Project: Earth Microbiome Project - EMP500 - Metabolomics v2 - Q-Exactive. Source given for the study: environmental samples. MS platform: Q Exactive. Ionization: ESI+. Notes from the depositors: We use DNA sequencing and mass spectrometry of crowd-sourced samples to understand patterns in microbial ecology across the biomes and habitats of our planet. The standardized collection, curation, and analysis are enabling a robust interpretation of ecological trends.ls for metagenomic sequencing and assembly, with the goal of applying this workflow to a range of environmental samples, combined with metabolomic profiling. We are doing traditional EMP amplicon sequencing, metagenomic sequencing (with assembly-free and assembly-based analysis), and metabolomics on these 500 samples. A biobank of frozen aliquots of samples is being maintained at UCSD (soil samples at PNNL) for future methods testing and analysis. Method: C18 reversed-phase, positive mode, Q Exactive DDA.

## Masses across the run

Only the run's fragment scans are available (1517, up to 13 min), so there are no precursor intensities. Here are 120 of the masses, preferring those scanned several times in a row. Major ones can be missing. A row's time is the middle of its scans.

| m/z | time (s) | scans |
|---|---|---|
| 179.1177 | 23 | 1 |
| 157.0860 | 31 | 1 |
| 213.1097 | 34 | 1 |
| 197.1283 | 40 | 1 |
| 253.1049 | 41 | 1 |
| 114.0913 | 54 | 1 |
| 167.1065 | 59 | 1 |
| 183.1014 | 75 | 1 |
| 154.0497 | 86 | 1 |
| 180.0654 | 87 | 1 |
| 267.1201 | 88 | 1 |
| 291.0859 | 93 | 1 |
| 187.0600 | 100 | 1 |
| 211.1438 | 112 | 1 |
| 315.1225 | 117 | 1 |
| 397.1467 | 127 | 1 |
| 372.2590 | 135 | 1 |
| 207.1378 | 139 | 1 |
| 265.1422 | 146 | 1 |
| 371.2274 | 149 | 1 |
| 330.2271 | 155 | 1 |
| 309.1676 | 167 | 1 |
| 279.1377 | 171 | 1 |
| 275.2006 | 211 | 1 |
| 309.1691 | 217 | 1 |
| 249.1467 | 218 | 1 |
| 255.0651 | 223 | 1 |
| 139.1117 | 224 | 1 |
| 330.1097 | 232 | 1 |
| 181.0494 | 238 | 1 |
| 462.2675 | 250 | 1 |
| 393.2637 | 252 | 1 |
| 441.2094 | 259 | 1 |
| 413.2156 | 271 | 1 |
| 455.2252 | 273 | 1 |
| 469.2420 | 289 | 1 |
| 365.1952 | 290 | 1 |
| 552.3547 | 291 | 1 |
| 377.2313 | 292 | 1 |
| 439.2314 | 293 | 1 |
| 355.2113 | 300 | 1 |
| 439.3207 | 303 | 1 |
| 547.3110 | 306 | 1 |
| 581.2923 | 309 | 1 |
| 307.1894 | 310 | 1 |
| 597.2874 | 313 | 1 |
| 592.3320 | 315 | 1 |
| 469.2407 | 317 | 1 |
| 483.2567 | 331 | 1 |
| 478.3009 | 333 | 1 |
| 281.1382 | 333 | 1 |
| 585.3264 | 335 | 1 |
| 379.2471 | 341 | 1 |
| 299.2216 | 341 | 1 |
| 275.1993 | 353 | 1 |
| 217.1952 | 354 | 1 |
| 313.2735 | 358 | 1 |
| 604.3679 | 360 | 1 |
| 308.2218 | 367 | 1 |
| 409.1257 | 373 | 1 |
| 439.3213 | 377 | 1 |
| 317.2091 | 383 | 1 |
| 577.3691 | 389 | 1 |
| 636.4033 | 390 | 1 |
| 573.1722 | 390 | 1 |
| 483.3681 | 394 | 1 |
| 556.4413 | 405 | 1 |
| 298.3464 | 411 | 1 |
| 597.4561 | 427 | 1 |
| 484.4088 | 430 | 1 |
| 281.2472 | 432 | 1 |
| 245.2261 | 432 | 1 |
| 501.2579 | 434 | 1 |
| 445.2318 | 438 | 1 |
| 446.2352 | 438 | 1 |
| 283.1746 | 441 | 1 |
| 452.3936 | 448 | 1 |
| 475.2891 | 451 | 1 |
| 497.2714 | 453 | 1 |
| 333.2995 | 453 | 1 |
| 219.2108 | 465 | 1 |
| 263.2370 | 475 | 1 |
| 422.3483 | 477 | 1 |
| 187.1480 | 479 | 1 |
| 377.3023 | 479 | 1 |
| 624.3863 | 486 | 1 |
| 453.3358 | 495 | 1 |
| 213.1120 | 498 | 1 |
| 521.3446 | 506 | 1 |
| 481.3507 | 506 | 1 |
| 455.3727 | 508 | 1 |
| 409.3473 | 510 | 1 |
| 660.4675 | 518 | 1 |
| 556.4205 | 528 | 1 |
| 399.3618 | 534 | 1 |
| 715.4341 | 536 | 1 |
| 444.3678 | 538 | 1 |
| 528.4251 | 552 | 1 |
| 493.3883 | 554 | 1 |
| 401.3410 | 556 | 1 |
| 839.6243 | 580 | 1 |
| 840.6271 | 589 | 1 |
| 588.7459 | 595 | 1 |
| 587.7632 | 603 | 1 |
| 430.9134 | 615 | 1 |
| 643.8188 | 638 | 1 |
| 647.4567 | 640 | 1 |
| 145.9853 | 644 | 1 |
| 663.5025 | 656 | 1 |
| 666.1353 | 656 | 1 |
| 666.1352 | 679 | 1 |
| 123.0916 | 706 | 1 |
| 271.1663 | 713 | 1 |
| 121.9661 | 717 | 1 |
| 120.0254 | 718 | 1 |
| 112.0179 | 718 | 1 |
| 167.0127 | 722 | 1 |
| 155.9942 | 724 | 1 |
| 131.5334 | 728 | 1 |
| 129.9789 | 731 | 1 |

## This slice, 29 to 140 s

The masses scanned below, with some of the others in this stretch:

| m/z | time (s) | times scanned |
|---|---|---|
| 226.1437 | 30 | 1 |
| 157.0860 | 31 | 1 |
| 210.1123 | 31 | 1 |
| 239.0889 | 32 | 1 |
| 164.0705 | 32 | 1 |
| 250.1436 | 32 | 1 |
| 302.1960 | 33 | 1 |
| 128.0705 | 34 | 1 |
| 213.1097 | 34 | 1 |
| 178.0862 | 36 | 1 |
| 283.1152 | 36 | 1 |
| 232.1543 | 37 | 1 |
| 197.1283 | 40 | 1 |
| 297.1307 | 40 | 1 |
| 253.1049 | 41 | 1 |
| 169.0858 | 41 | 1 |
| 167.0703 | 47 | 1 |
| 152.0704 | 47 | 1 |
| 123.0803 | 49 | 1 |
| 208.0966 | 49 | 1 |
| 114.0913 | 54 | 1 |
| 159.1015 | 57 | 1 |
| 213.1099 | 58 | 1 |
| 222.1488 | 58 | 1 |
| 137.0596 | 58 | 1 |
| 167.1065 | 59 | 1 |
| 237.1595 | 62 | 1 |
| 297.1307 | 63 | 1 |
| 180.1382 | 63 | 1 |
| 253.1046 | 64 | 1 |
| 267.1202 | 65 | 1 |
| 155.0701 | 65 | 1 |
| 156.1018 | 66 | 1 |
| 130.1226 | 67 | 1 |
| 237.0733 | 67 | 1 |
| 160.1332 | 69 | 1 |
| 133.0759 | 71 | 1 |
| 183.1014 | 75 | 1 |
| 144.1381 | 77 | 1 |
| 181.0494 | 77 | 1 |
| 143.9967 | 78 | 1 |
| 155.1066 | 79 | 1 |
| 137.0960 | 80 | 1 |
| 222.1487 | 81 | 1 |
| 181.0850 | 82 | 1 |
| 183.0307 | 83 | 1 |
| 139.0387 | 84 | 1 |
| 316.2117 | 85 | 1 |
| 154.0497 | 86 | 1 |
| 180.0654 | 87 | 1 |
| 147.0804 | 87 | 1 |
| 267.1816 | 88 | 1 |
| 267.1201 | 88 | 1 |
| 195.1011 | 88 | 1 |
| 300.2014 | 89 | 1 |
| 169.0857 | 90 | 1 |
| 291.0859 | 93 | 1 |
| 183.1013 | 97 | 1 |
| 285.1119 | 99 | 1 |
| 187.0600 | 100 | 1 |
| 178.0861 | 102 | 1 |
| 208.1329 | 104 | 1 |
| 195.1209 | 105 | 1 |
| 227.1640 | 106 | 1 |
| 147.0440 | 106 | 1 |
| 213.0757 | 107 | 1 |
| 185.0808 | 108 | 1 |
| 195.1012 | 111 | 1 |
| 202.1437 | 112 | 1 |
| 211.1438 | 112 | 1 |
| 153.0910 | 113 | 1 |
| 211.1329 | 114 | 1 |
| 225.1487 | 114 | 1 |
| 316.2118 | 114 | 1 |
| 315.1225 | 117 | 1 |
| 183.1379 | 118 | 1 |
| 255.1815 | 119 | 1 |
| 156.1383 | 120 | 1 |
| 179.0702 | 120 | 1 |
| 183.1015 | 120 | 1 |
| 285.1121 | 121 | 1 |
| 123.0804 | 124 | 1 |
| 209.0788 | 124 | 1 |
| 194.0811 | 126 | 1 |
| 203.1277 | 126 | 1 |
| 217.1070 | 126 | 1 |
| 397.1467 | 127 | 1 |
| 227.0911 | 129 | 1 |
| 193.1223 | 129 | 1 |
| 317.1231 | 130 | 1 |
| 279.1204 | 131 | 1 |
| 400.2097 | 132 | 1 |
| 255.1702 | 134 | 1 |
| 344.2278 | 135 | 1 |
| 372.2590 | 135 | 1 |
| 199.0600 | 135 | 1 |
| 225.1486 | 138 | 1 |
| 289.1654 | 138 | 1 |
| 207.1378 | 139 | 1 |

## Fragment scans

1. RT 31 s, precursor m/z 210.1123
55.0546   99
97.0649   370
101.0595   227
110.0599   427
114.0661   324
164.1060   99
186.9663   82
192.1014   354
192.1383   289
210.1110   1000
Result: Mass differences fit H2O to 192.1014, CH2O2 to 164.1060. Ion C11H16NO3+, likely [M+H]+ of C11H15NO3; structure open.

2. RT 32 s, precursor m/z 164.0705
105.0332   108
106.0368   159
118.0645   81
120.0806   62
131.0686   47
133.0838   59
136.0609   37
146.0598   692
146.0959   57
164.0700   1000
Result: Mass differences fit H2O to 146.0598, CH2O2 to 118.0645. Ion C9H10NO2+, likely [M+H]+ of C9H9NO2; structure open. This scan alone may not settle the call.

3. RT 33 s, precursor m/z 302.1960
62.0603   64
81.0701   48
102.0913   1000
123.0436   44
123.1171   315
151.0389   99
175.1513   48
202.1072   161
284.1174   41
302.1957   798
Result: Fragment formulas: 202.1072 C9H16NO4+, 151.0389 C8H7O3+, 123.1171 C9H15+, 102.0913 C5H12NO+. Tentatively CC1(C)CC(OC(=O)CCC(=O)O)CC(C)(C)N1CCO or a related isomer (C15H27NO5, [M+H]+).

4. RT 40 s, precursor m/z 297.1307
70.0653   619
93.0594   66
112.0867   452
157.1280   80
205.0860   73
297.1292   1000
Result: By mass alone: 112.0867 C5H10N3+, 70.0653 C4H8N+. Often a marker: 70.0653 (proline immonium); isomers are possible.

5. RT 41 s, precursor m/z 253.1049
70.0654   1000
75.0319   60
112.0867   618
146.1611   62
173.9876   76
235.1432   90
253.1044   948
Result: Mass differences fit C2H8NO4P to 112.0867. By mass alone: 112.0867 C5H10N3+, 70.0654 C4H8N+. Often a marker: 70.0654 (proline immonium); isomers are possible. Tentative formulas, best first: C9H13N6O3+ 0.13.

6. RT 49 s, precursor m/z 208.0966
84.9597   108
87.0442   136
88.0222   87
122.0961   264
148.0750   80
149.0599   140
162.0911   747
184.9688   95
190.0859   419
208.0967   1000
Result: Mass differences fit H2O to 190.0859, CH2O2 to 162.0911, C2H4O2 to 148.0750, C3H2O3 to 122.0961. Likely N-acetylphenylalanine, CC(=O)NC(Cc1ccccc1)C(=O)O (C11H13NO3, [M+H]+).
Possible structures for C11H13NO3 [M+H]+ (probability): N-acetylphenylalanine, CC(=O)NC(Cc1ccccc1)C(=O)O: 0.75; not listed: 0.25

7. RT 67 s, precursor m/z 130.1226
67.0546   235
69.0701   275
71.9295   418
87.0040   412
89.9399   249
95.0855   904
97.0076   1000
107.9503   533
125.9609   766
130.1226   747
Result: Mass differences fit H2O + NH3 to 95.0855. Ion C7H16NO+, likely [M+H]+ of C7H15NO; structure open. Much of the strong signal is not assigned to this ion.

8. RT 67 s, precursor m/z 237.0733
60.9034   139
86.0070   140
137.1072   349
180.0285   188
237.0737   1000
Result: Ion formula probably C10H14NaO5+. Another ion of the same compound would help confirm this.

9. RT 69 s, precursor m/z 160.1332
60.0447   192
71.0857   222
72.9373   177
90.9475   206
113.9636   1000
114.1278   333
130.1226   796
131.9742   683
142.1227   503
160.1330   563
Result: Mass differences fit H2O to 142.1227, CH2O to 130.1226, CH2O2 to 114.1278. Composition C8H18NO2+; not identified further.

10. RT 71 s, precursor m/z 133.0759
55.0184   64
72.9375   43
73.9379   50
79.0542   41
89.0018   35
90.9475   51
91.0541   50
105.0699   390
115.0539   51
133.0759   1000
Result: Ion C8H9N2+, likely [M+H]+ of C8H8N2; structure open.

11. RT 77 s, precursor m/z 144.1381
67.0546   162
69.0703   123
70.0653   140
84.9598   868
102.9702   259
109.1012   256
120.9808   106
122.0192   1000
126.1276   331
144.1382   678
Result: Mass differences fit H2O to 126.1276, H2O + NH3 to 109.1012. Ion C8H18NO+, likely [M+H]+ of C8H17NO; structure open. Much of the strong signal is not assigned to this ion.

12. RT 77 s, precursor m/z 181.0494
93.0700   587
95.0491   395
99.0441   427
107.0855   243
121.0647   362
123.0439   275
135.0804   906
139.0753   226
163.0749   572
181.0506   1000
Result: Mass differences fit C3H2O3 to 95.0491. Peaks explained: 99.0441 C5H7O2+, 93.0700 C7H9+. Composition C9H9O4+; not identified further.

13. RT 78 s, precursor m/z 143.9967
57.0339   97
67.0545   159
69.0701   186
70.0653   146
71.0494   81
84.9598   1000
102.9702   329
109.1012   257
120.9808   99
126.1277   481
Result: Likely inorganic or metal-containing ion. This scan alone may not settle the call.

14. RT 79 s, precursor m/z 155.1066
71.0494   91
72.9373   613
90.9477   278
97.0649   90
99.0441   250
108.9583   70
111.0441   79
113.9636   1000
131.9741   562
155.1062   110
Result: Mass differences fit C4H8 to 99.0441. Ion C9H15O2+, likely [M+H]+ of C9H14O2; structure open. Much of the strong signal is not assigned to this ion.

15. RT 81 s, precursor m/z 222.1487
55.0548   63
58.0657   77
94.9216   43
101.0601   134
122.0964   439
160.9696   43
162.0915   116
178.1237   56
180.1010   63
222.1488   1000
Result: Mass differences fit C3H6 to 180.1010. Fragments: 162.0915 C10H12NO+, 122.0964 C8H12N+, 101.0601 C5H9O2+, 58.0657 C3H8N+. Ion formula probably C13H20NO2+.

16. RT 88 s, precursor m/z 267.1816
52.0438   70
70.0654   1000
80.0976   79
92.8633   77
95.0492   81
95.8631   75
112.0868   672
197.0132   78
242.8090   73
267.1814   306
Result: Ion formula probably C13H23N4O2+. Another ion of the same compound would help confirm this.

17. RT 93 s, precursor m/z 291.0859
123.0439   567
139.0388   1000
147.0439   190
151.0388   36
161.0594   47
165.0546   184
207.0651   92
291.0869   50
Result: Neutral formula C15H14O6 ([M+H]+); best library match epicatechin, SMILES Oc1cc(O)c2c(c1)OC(c1ccc(O)c(O)c1)C(O)C2. The spectrum does not separate it from 3`,4,4`,5,7-Pentahydroxyflavan (Oc1cc(O)c2c(c1)OC(c1ccc(O)c(O)c1)CC2O). (Flavonoids)

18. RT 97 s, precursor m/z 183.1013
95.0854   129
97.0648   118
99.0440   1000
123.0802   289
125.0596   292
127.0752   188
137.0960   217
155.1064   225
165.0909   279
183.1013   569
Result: Ion C10H15O3+, likely [M+H]+ of C10H14O3; structure open.

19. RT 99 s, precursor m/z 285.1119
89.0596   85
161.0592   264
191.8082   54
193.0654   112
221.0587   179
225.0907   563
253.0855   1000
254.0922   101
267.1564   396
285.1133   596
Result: Assigned ions: 253.0855 C16H13O3+, 225.0907 C15H13O2+, 161.0592 C10H9O2+. Composition C17H17O4+; not identified further.

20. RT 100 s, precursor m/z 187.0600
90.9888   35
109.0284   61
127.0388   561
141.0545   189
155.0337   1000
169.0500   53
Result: Ion C8H11O5+, likely [M+H]+ of C8H10O5; structure open.
Possible structures for C8H10O5 [M+H]+ (probability): 5,6-dimethoxybenzene-1,2,4-triol, COc1c(O)cc(O)c(O)c1OC: 0.08; 3,6-dimethoxybenzene-1,2,4-triol, COc1cc(O)c(OC)c(O)c1O (in silico): 0.07; 2,4-dimethoxybenzene-1,3,5-triol, COc1c(O)cc(O)c(OC)c1O: 0.04; 4R-Talactone B, COC(=O)CC1=C(O)C(=O)OC1C: 0.04; not listed: 0.77

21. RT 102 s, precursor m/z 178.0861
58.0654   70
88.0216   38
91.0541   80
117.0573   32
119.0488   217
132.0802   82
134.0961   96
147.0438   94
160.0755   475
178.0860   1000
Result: Composition C10H12NO2+; not identified further.

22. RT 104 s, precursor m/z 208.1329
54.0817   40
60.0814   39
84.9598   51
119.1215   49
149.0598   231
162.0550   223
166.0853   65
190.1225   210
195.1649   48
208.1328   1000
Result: Composition C12H18NO2+; not identified further.

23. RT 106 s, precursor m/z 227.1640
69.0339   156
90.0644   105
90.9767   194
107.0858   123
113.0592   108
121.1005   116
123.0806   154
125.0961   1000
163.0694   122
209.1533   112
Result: Composition C13H23O3+; not identified further.
Possible structures for C13H22O3 [M+H]+ (probability): CC=CC(=O)CC1CCC(C)C(CCO)O1: 0.13; not listed: 0.87

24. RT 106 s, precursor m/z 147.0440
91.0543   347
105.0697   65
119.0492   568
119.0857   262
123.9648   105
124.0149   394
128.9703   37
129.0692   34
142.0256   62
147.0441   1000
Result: Composition C9H7O2+; not identified further.

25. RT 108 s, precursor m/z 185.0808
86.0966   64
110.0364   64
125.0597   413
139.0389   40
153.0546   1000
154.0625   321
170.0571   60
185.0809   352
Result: Putatively 3,4,5-Trimethoxyphenol (C9H12O4, [M+H]+): COc1cc(O)cc(OC)c1OC. Compound class: Phenols.

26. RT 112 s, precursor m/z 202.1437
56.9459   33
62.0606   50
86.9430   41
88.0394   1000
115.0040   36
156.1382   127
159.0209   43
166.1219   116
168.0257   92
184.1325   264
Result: Assigned ions: 184.1325 C10H18NO2+, 88.0394 C3H6NO2+. Ion C10H20NO3+, likely [M+H]+ of C10H19NO3; structure open.

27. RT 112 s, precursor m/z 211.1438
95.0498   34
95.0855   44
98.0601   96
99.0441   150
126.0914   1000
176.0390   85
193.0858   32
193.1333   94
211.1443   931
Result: Composition C11H19N2O2+; not identified further.

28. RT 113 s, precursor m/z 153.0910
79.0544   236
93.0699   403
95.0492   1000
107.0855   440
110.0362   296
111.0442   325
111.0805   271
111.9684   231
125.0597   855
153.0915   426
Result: Composition C9H13O2+; not identified further.

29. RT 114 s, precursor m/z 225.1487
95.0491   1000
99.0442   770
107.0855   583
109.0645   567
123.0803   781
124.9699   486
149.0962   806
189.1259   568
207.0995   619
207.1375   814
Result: Peaks explained: 207.1375 C13H19O2+, 149.0962 C10H13O+, 95.0491 C6H7O+. Composition C13H21O3+; not identified further.

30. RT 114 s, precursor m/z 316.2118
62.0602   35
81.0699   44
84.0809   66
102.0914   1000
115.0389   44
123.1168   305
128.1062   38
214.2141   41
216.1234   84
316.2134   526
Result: Ion C16H30NO5+, likely [M+H]+ of C16H29NO5; structure open. Class: Fatty Acyls.
Possible structures for C16H29NO5 [M+H]+ (probability): COC(=O)CCC(=O)OCCN1C(C)(C)CC(O)CC1(C)C: 0.11; CC1(C)CC(OC(=O)CCCC(=O)O)CC(C)(C)N1CCO (in silico): 0.03; COC(=O)CCC(=O)OC1CC(C)(C)N(CCO)C(C)(C)C1 (in silico): 0.03; not listed: 0.83

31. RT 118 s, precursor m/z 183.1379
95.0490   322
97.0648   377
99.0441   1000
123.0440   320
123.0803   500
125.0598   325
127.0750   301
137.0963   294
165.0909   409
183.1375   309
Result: Composition C11H19O2+; not identified further.

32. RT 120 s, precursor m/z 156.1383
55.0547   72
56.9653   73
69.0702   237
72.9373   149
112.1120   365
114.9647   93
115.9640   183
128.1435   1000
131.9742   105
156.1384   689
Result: Assigned product ions: 128.1435 C8H18N+, 112.1120 C7H14N+. Composition C9H18NO+; not identified further.

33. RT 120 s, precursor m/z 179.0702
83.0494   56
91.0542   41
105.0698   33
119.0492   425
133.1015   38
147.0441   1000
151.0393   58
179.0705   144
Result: Composition C10H11O3+; not identified further. Class: Cinnamic acids and derivatives.

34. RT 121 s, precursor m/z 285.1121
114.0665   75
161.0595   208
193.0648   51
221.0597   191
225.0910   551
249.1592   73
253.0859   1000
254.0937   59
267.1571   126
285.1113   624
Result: Fragment formulas: 253.0859 C16H13O3+, 225.0910 C15H13O2+. Composition C17H17O4+; not identified further.

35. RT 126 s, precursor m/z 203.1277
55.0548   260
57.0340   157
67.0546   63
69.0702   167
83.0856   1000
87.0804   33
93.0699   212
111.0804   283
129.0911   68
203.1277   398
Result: Composition C10H19O4+; not identified further.
Possible structures (probability): O=C(CCCCCCO)OCC(O)CO as [M+H-H2O]+ (in silico): 0.11; 2,3-dihydroxypropyl hept-4-enoate, CCC=CCCC(=O)OCC(O)CO as [M+H]+: 0.04; not listed: 0.85

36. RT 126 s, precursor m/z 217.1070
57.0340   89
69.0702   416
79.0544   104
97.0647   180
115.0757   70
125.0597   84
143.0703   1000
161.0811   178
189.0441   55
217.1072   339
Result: Assigned product ions: 143.0703 C7H11O3+, 69.0702 C5H9+. Ion formula probably C10H17O5+.

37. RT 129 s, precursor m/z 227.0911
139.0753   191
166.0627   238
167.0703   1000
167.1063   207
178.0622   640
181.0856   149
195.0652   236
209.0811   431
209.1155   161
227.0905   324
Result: Composition C11H15O5+; not identified further.

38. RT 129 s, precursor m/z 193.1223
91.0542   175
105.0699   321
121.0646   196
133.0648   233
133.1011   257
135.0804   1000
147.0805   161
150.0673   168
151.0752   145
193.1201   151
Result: Composition C12H17O2+; not identified further.

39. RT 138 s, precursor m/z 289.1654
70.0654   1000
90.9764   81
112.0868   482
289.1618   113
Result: Ion formula probably C15H21N4O2+. Another ion of the same compound would help confirm this.

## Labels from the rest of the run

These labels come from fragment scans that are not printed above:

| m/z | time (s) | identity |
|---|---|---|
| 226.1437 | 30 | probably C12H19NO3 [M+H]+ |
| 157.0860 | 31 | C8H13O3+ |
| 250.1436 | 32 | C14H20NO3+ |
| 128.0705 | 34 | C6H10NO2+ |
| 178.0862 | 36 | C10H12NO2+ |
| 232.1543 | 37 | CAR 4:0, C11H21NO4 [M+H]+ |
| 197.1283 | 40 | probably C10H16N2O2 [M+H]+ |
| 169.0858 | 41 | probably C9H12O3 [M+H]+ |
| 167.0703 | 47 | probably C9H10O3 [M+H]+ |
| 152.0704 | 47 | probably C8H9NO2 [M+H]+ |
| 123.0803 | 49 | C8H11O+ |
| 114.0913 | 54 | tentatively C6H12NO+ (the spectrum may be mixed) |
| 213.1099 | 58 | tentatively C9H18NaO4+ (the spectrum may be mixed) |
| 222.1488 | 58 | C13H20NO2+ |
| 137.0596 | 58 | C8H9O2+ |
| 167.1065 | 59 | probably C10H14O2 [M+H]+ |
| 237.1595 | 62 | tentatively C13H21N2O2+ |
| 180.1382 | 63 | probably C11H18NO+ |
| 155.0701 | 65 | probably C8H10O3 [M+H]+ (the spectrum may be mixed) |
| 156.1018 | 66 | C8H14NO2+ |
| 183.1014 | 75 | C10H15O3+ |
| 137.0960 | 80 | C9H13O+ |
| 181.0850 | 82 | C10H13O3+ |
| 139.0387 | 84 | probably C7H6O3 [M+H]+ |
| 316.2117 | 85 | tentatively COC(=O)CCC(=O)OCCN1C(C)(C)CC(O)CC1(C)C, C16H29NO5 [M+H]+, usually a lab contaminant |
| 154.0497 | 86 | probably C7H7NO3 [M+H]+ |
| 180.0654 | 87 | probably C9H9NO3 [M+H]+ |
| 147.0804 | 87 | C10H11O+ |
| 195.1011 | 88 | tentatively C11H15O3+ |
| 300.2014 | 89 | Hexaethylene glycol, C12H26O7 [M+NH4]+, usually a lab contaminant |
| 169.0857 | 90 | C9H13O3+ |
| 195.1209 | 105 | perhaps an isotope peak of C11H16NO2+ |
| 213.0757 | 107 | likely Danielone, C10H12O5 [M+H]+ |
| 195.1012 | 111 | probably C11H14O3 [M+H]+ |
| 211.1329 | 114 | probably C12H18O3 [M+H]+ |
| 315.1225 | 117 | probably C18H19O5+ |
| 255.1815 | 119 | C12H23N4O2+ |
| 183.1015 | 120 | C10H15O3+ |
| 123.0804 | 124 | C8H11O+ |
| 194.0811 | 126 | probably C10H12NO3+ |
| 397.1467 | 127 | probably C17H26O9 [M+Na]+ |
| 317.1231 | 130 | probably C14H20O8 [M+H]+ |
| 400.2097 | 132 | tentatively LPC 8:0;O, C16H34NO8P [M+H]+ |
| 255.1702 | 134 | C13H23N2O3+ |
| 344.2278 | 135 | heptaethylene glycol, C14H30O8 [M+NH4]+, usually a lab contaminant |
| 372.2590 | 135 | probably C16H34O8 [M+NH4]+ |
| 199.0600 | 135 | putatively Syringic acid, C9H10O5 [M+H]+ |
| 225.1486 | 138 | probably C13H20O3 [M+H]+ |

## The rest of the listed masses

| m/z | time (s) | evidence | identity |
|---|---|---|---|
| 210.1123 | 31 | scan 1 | probably C11H15NO3 [M+H]+ |
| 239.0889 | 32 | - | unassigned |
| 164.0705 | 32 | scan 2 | probably C9H9NO2 [M+H]+ |
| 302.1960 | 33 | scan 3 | tentatively CC1(C)CC(OC(=O)CCC(=O)O)CC(C)(C)N1CCO or an isomer, C15H27NO5 [M+H]+, usually a lab contaminant |
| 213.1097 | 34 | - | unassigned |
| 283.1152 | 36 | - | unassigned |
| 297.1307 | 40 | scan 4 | unassigned |
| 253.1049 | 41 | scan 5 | unassigned |
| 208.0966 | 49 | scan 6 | likely N-acetylphenylalanine, C11H13NO3 [M+H]+ |
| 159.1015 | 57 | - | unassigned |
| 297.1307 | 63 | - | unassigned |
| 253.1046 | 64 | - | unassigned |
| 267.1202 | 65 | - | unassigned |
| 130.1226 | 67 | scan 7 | probably C7H15NO [M+H]+ (the spectrum may be mixed) |
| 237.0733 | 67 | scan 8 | tentatively C10H14NaO5+ |
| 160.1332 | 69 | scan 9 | C8H18NO2+ |
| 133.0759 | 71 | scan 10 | probably C8H8N2 [M+H]+ |
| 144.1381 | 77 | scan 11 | probably C8H17NO [M+H]+ (the spectrum may be mixed) |
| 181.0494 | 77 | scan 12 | probably C9H9O4+ |
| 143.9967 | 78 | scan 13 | probably an inorganic or metal-containing ion |
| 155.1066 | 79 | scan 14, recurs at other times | probably C9H14O2 [M+H]+ (the spectrum may be mixed) (perhaps background, or a peak's tail) |
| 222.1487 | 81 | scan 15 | tentatively C13H20NO2+ |
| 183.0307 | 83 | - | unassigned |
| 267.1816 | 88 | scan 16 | tentatively C13H23N4O2+ |
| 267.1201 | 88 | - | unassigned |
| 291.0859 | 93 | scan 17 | putatively epicatechin or an isomer, C15H14O6 [M+H]+ |
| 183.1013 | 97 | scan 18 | probably C10H14O3 [M+H]+ |
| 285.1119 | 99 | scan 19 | C17H17O4+ |
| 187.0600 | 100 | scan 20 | probably C8H10O5 [M+H]+ |
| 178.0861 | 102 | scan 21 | C10H12NO2+ |
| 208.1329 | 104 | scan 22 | C12H18NO2+ |
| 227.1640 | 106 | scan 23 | C13H23O3+ |
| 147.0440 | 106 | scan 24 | C9H7O2+ |
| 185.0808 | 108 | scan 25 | putatively 3,4,5-Trimethoxyphenol, C9H12O4 [M+H]+ |
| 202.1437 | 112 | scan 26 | probably C10H19NO3 [M+H]+ |
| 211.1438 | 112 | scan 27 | C11H19N2O2+ |
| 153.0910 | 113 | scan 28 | C9H13O2+ |
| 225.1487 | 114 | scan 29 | C13H21O3+ |
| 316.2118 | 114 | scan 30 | probably C16H29NO5 [M+H]+ |
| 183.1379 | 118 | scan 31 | C11H19O2+ |
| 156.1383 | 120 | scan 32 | C9H18NO+ |
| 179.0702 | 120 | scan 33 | C10H11O3+ |
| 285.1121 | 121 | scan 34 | C17H17O4+ |
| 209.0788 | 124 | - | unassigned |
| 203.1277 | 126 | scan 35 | C10H19O4+ |
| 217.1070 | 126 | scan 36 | tentatively C10H17O5+ |
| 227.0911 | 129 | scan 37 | C11H15O5+ |
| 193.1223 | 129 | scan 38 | C12H17O2+ |
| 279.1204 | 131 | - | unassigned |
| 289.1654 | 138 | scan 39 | tentatively C15H21N4O2+ |
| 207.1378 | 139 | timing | probably [M+H-H2O]+ of the molecule that gives 225.1486 (C13H20O3) |

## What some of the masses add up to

- At 138 s, 2 masses probably come from one molecule, C13H20O3: 225.1486 [M+H]+ and 207.1378 [M+H-H2O]+.